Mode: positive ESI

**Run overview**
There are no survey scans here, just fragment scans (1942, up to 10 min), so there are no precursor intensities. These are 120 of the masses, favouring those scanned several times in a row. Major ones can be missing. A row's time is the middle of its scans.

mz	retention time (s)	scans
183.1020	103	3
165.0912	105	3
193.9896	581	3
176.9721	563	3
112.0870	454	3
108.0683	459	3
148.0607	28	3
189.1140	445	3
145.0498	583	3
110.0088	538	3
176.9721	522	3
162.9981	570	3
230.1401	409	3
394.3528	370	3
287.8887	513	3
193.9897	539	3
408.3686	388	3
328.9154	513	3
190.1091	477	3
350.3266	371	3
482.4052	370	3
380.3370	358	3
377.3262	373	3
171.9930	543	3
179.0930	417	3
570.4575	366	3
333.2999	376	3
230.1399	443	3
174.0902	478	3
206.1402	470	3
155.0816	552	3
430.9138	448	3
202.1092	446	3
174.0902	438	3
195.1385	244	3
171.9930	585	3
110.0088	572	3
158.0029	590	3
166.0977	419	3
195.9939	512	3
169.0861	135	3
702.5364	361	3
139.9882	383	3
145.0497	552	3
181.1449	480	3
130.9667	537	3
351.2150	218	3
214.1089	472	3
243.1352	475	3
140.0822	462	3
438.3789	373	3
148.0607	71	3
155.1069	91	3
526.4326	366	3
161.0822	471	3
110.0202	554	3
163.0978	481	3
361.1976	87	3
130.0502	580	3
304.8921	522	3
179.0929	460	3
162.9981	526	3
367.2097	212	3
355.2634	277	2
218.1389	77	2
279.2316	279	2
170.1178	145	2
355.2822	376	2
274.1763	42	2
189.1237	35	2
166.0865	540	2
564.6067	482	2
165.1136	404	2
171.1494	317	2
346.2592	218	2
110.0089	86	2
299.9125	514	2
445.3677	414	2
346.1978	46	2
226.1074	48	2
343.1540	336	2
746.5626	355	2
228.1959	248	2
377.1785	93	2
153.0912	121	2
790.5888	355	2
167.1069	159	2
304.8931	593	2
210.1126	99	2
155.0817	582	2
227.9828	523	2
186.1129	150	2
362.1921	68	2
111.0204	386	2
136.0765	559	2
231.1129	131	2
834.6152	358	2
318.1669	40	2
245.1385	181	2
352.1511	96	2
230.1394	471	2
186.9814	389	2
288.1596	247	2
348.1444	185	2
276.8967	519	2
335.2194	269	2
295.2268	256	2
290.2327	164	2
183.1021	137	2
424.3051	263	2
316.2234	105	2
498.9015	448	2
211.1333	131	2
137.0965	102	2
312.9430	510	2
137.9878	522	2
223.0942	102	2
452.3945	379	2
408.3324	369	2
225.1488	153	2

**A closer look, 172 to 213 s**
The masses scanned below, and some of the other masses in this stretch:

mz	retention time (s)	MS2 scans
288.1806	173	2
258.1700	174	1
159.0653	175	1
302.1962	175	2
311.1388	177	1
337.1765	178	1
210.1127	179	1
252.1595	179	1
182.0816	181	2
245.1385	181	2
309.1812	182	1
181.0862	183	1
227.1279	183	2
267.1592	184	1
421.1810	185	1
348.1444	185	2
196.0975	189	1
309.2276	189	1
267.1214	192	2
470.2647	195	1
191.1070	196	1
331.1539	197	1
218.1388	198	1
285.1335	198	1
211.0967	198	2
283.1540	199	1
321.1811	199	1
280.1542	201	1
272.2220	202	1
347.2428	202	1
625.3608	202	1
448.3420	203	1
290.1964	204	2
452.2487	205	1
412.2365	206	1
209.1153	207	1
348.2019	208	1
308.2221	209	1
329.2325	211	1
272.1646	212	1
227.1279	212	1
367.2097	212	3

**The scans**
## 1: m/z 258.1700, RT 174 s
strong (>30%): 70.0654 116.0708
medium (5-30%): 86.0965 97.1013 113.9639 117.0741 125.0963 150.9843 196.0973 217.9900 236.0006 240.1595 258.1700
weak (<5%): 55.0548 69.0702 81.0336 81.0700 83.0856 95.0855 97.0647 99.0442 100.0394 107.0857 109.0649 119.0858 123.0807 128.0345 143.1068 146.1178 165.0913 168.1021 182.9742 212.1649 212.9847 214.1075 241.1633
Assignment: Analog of 3-hydroxylauroyl proline (CCCCCCCCCC(O)CC(=O)N1CCCC1C(=O)O); mass difference -56.0626, -C4H8. Likely C13H23NO4, observed as [M+H]+. The link is tentative.
Peak formulas, by exact mass: m/z 258.1700 precursor; m/z 240.1595 C13H22NO3+; m/z 212.1649 C12H22NO2+; m/z 125.0963 C8H13O+; m/z 116.0708 C5H10NO2+; m/z 107.0857 C8H11+; m/z 97.1013 C7H13+; m/z 97.0647 C6H9O+; m/z 95.0855 C7H11+; m/z 83.0856 C6H11+; m/z 81.0700 C6H9+; m/z 70.0654 C4H8N+; m/z 69.0702 C5H9+; m/z 55.0548 C4H7+

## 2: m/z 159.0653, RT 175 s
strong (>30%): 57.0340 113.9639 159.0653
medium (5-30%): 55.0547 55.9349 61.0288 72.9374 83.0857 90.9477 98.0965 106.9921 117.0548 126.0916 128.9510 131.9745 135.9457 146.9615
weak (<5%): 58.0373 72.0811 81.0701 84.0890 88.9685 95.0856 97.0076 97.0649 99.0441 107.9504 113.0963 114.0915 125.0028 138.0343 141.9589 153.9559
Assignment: The ion is C7H11O4+. (p = 0.93).
Peak formulas, by exact mass: m/z 159.0653 precursor; m/z 117.0548 C5H9O3+; m/z 99.0441 C5H7O2+; m/z 81.0701 C6H9+; m/z 61.0288 C2H5O2+; m/z 57.0340 C3H5O+; m/z 55.0547 C4H7+
Chance of each structure: [(E)-3-acetyloxyprop-2-enyl] acetate, CC(=O)OC=CCOC(C)=O as [M+H]+, p=8%; 2-acetyloxyprop-1-enyl acetate, CC(=O)OC=C(C)OC(C)=O as [M+H]+, p=7%; Glyceryl diacetate, CC(=O)OCC(CO)OC(C)=O as [M+H-H2O]+, p=5%; none of these, p=80%

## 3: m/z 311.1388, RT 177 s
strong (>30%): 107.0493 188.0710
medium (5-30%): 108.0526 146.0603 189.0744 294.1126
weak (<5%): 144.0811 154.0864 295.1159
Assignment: [M+H]+ of C18H18N2O3; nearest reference O=C(O)C(Cc1c[nH]c2ccccc12)NCc1ccccc1O, or a close isomer.
Peak formulas, by exact mass: m/z 294.1126 C18H16NO3+; m/z 188.0710 C11H10NO2+; m/z 146.0603 C9H8NO+; m/z 144.0811 C10H10N+; m/z 107.0493 C7H7O+

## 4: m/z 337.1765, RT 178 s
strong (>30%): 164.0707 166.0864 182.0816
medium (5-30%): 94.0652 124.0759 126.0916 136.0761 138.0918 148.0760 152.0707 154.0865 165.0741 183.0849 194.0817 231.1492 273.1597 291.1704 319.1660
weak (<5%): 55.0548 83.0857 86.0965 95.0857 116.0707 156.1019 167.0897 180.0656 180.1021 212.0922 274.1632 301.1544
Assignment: Likely formula C17H24N2O5 ([M+H]+, ion C17H25N2O5+). (p = 0.81).
Peak formulas, by exact mass: m/z 319.1660 C17H23N2O4+; m/z 291.1704 C16H23N2O3+; m/z 273.1597 C16H21N2O2+; m/z 231.1492 C14H19N2O+; m/z 212.0922 C10H14NO4+; m/z 194.0817 C10H12NO3+; m/z 182.0816 C9H12NO3+; m/z 166.0864 C9H12NO2+; m/z 164.0707 C9H10NO2+; m/z 154.0865 C8H12NO2+; m/z 152.0707 C8H10NO2+; m/z 148.0760 C9H10NO+; m/z 138.0918 C8H12NO+; m/z 136.0761 C8H10NO+; m/z 126.0916 C7H12NO+; m/z 124.0759 C7H10NO+; m/z 94.0652 C6H8N+; m/z 83.0857 C6H11+

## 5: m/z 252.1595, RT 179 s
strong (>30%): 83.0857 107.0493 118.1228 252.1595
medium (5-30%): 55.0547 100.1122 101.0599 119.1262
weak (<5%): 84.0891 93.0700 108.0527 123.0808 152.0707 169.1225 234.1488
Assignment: The ion is C14H22NO3+. (p = 1.00).
Peak formulas, by exact mass: m/z 252.1595 precursor; m/z 118.1228 C6H16NO+; m/z 107.0493 C7H7O+; m/z 101.0599 C5H9O2+; m/z 100.1122 C6H14N+; m/z 83.0857 C6H11+; m/z 55.0547 C4H7+

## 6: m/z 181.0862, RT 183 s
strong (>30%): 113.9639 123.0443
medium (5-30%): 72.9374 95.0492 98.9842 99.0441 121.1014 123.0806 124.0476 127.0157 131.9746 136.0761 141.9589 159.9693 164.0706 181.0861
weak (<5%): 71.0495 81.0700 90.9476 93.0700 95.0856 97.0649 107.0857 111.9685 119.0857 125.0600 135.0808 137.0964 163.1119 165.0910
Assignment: The ion is C10H13O3+. (p = 0.99).
Peak formulas, by exact mass: m/z 181.0861 precursor; m/z 123.0806 C8H11O+; m/z 123.0443 C7H7O2+; m/z 107.0857 C8H11+; m/z 99.0441 C5H7O2+; m/z 95.0492 C6H7O+; m/z 71.0495 C4H7O+

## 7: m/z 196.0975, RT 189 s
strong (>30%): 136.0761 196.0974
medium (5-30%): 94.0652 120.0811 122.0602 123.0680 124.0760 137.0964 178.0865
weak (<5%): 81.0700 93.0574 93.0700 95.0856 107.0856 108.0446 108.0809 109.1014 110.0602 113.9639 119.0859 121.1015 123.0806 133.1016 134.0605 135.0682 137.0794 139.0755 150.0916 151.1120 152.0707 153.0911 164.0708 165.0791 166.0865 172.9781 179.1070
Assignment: Likely formula C10H13NO3 ([M+H]+, ion C10H14NO3+). (p = 0.71).
Peak formulas, by exact mass: m/z 196.0974 precursor; m/z 178.0865 C10H12NO2+; m/z 166.0865 C9H12NO2+; m/z 164.0708 C9H10NO2+; m/z 153.0911 C9H13O2+; m/z 152.0707 C8H10NO2+; m/z 150.0916 C9H12NO+; m/z 139.0755 C8H11O2+; m/z 137.0964 C9H13O+; m/z 136.0761 C8H10NO+; m/z 134.0605 C8H8NO+; m/z 124.0760 C7H10NO+; m/z 123.0806 C8H11O+; m/z 123.0680 C7H9NO+•; m/z 122.0602 C7H8NO+; m/z 121.1015 C9H13+; m/z 120.0811 C8H10N+; m/z 119.0859 C9H11+; m/z 110.0602 C6H8NO+; m/z 109.1014 C8H13+; m/z 108.0809 C7H10N+; m/z 108.0446 C6H6NO+; m/z 107.0856 C8H11+; m/z 95.0856 C7H11+; m/z 94.0652 C6H8N+; m/z 93.0700 C7H9+; m/z 81.0700 C6H9+

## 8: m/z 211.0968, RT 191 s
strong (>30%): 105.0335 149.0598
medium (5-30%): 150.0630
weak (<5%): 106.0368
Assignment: Likely formula C11H14O4 ([M+H]+, ion C11H15O4+). (p = 1.00). Likely class: Benzene and substituted derivatives.
Peak formulas, by exact mass: m/z 149.0598 C9H9O2+; m/z 105.0335 C7H5O+
Chance of each structure for C11H14O4 [M+H]+: 2-(2-Hydroxyethoxy)ethyl benzoate, O=C(OCCOCCO)c1ccccc1, p=54%; none of these, p=46%

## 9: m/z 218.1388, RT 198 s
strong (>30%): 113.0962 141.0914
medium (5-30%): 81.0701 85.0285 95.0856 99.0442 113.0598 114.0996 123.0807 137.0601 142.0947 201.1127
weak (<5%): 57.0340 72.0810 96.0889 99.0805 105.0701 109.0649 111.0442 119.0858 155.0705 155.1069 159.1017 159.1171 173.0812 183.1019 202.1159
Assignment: The ion is C10H20NO4+. (p = 1.00).
Peak formulas, by exact mass: m/z 201.1127 C10H17O4+; m/z 183.1019 C10H15O3+; m/z 141.0914 C8H13O2+; m/z 137.0601 C8H9O2+; m/z 123.0807 C8H11O+; m/z 113.0962 C7H13O+; m/z 113.0598 C6H9O2+; m/z 99.0442 C5H7O2+; m/z 95.0856 C7H11+; m/z 85.0285 C4H5O2+; m/z 81.0701 C6H9+

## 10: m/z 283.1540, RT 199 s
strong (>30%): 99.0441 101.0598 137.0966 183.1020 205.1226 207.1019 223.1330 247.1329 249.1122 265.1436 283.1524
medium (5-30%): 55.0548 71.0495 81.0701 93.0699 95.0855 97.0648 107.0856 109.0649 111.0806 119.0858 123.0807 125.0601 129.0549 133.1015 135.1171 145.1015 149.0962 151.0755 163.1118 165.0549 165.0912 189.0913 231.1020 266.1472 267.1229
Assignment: The ion is C15H23O5+. (p = 1.00).
Peak formulas, by exact mass: m/z 283.1524 precursor; m/z 267.1229 C14H19O5+; m/z 265.1436 C15H21O4+; m/z 249.1122 C14H17O4+; m/z 247.1329 C15H19O3+; m/z 231.1020 C14H15O3+; m/z 223.1330 C13H19O3+; m/z 207.1019 C12H15O3+; m/z 205.1226 C13H17O2+; m/z 189.0913 C12H13O2+; m/z 183.1020 C10H15O3+; m/z 165.0912 C10H13O2+; m/z 165.0549 C9H9O3+; m/z 163.1118 C11H15O+; m/z 151.0755 C9H11O2+; m/z 149.0962 C10H13O+; m/z 145.1015 C11H13+; m/z 137.0966 C9H13O+; m/z 135.1171 C10H15+; m/z 133.1015 C10H13+; m/z 129.0549 C6H9O3+; m/z 125.0601 C7H9O2+; m/z 123.0807 C8H11O+; m/z 119.0858 C9H11+; m/z 111.0806 C7H11O+; m/z 109.0649 C7H9O+; m/z 107.0856 C8H11+; m/z 101.0598 C5H9O2+; m/z 99.0441 C5H7O2+; m/z 97.0648 C6H9O+; m/z 95.0855 C7H11+; m/z 93.0699 C7H9+; m/z 81.0701 C6H9+; m/z 71.0495 C4H7O+; m/z 55.0548 C4H7+

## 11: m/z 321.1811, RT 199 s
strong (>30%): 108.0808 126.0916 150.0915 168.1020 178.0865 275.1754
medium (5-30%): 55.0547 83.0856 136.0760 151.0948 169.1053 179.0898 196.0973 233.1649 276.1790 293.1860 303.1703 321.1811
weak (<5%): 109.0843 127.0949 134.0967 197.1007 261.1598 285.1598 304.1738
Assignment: The ion is C17H25N2O4+. (p = 1.00).
Peak formulas, by exact mass: m/z 321.1811 precursor; m/z 303.1703 C17H23N2O3+; m/z 293.1860 C16H25N2O3+; m/z 275.1754 C16H23N2O2+; m/z 261.1598 C15H21N2O2+; m/z 233.1649 C14H21N2O+; m/z 196.0973 C10H14NO3+; m/z 178.0865 C10H12NO2+; m/z 168.1020 C9H14NO2+; m/z 150.0915 C9H12NO+; m/z 136.0760 C8H10NO+; m/z 134.0967 C9H12N+; m/z 126.0916 C7H12NO+; m/z 108.0808 C7H10N+; m/z 83.0856 C6H11+; m/z 55.0547 C4H7+

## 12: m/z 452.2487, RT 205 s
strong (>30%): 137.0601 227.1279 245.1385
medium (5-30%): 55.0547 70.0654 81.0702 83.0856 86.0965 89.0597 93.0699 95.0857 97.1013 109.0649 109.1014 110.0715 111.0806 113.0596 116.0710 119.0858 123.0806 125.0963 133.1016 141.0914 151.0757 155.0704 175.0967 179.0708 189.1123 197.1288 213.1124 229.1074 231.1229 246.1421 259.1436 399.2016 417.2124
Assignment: Ion formula probably C20H38NO10+. The call may need more than this one scan. (p = 0.72).
Peak formulas, by exact mass: m/z 417.2124 C20H33O9+; m/z 399.2016 C20H31O8+; m/z 245.1385 C12H21O5+; m/z 231.1229 C11H19O5+; m/z 229.1074 C11H17O5+; m/z 227.1279 C12H19O4+; m/z 213.1124 C11H17O4+; m/z 189.1123 C9H17O4+; m/z 179.0708 C10H11O3+; m/z 175.0967 C8H15O4+; m/z 155.0704 C8H11O3+; m/z 151.0757 C9H11O2+; m/z 141.0914 C8H13O2+; m/z 137.0601 C8H9O2+; m/z 133.1016 C10H13+; m/z 125.0963 C8H13O+; m/z 123.0806 C8H11O+; m/z 119.0858 C9H11+; m/z 113.0596 C6H9O2+; m/z 111.0806 C7H11O+; m/z 109.1014 C8H13+; m/z 109.0649 C7H9O+; m/z 97.1013 C7H13+; m/z 95.0857 C7H11+; m/z 93.0699 C7H9+; m/z 89.0597 C4H9O2+; m/z 83.0856 C6H11+; m/z 81.0702 C6H9+; m/z 55.0547 C4H7+
Chance of each structure for C20H34O10 [M+NH4]+: C=CC(CCCCC)OC1OC(COC(=O)CC(C)(O)CC(=O)O)C(O)C(O)C1O (in silico), p=10%; none of these, p=90%

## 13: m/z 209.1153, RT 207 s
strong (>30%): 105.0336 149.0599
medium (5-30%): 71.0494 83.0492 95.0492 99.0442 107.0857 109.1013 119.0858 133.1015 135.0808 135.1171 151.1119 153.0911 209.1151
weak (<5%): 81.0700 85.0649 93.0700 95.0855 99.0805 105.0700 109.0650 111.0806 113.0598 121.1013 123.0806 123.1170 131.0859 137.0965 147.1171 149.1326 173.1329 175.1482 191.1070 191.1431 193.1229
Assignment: The ion is C10H18NaO3+. This ion alone may not settle the call. Much of the strong signal is not assigned to this ion.

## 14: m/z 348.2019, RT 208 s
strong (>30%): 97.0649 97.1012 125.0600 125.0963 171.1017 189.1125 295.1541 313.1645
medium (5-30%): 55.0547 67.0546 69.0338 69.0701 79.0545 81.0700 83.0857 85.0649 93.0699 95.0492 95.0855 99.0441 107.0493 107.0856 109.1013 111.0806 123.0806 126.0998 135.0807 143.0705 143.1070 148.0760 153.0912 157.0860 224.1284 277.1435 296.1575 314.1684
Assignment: The ion is C16H30NO7+. (p = 0.99).
Peak formulas, by exact mass: m/z 313.1645 C16H25O6+; m/z 295.1541 C16H23O5+; m/z 277.1435 C16H21O4+; m/z 189.1125 C9H17O4+; m/z 171.1017 C9H15O3+; m/z 157.0860 C8H13O3+; m/z 153.0912 C9H13O2+; m/z 143.1070 C8H15O2+; m/z 143.0705 C7H11O3+; m/z 135.0807 C9H11O+; m/z 125.0963 C8H13O+; m/z 125.0600 C7H9O2+; m/z 123.0806 C8H11O+; m/z 111.0806 C7H11O+; m/z 109.1013 C8H13+; m/z 107.0856 C8H11+; m/z 107.0493 C7H7O+; m/z 99.0441 C5H7O2+; m/z 97.1012 C7H13+; m/z 97.0649 C6H9O+; m/z 95.0855 C7H11+; m/z 95.0492 C6H7O+; m/z 93.0699 C7H9+; m/z 85.0649 C5H9O+; m/z 83.0857 C6H11+; m/z 81.0700 C6H9+; m/z 79.0545 C6H7+; m/z 69.0701 C5H9+; m/z 69.0338 C4H5O+; m/z 67.0546 C5H7+; m/z 55.0547 C4H7+

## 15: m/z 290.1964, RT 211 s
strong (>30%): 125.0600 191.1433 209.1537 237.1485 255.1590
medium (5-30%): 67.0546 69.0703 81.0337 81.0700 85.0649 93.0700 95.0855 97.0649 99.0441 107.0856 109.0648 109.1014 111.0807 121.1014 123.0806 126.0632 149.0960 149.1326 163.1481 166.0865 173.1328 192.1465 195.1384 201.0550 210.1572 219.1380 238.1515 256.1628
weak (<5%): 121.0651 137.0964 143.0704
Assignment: Likely formula C14H24O5 ([M+NH4]+, ion C14H28NO5+). (p = 0.99).
Peak formulas, by exact mass: m/z 255.1590 C14H23O4+; m/z 237.1485 C14H21O3+; m/z 219.1380 C14H19O2+; m/z 209.1537 C13H21O2+; m/z 195.1384 C12H19O2+; m/z 191.1433 C13H19O+; m/z 173.1328 C13H17+; m/z 163.1481 C12H19+; m/z 149.1326 C11H17+; m/z 149.0960 C10H13O+; m/z 143.0704 C7H11O3+; m/z 137.0964 C9H13O+; m/z 125.0600 C7H9O2+; m/z 123.0806 C8H11O+; m/z 121.1014 C9H13+; m/z 121.0651 C8H9O+; m/z 111.0807 C7H11O+; m/z 109.1014 C8H13+; m/z 109.0648 C7H9O+; m/z 107.0856 C8H11+; m/z 99.0441 C5H7O2+; m/z 97.0649 C6H9O+; m/z 95.0855 C7H11+; m/z 93.0700 C7H9+; m/z 85.0649 C5H9O+; m/z 81.0700 C6H9+; m/z 81.0337 C5H5O+; m/z 69.0703 C5H9+; m/z 67.0546 C5H7+

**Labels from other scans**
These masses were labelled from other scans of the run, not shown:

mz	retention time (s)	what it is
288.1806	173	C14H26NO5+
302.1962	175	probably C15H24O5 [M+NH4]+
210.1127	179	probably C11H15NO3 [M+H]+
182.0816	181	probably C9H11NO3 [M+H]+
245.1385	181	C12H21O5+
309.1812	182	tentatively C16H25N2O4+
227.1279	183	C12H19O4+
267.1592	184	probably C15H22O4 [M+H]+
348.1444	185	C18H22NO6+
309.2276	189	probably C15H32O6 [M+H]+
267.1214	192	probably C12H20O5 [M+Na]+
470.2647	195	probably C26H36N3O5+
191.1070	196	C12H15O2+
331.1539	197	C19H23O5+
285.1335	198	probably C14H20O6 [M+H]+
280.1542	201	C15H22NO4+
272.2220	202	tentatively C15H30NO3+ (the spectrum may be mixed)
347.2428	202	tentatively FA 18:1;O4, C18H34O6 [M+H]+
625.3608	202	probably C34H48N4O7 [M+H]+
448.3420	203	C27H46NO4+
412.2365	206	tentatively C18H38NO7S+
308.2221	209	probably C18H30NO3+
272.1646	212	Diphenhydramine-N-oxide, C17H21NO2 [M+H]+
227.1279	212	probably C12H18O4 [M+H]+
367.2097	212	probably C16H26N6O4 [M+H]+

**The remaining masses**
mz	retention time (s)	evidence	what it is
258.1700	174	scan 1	probably C13H23NO4 [M+H]+
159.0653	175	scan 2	C7H11O4+
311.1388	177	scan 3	tentatively O=C(O)C(Cc1c[nH]c2ccccc12)NCc1ccccc1O or an isomer, C18H18N2O3 [M+H]+
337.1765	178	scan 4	probably C17H24N2O5 [M+H]+
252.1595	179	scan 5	C14H22NO3+
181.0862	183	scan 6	C10H13O3+
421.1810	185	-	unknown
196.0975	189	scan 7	probably C10H13NO3 [M+H]+
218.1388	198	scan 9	C10H20NO4+
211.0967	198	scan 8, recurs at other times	probably C11H14O4 [M+H]+ (perhaps background, or a peak's tail)
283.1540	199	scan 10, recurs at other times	C15H23O5+ (perhaps background, or a peak's tail)
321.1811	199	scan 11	C17H25N2O4+
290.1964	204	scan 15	probably C14H24O5 [M+NH4]+
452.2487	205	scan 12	tentatively C20H38NO10+
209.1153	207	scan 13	probably C10H18NaO3+ (the spectrum may be mixed)
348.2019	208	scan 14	C16H30NO7+
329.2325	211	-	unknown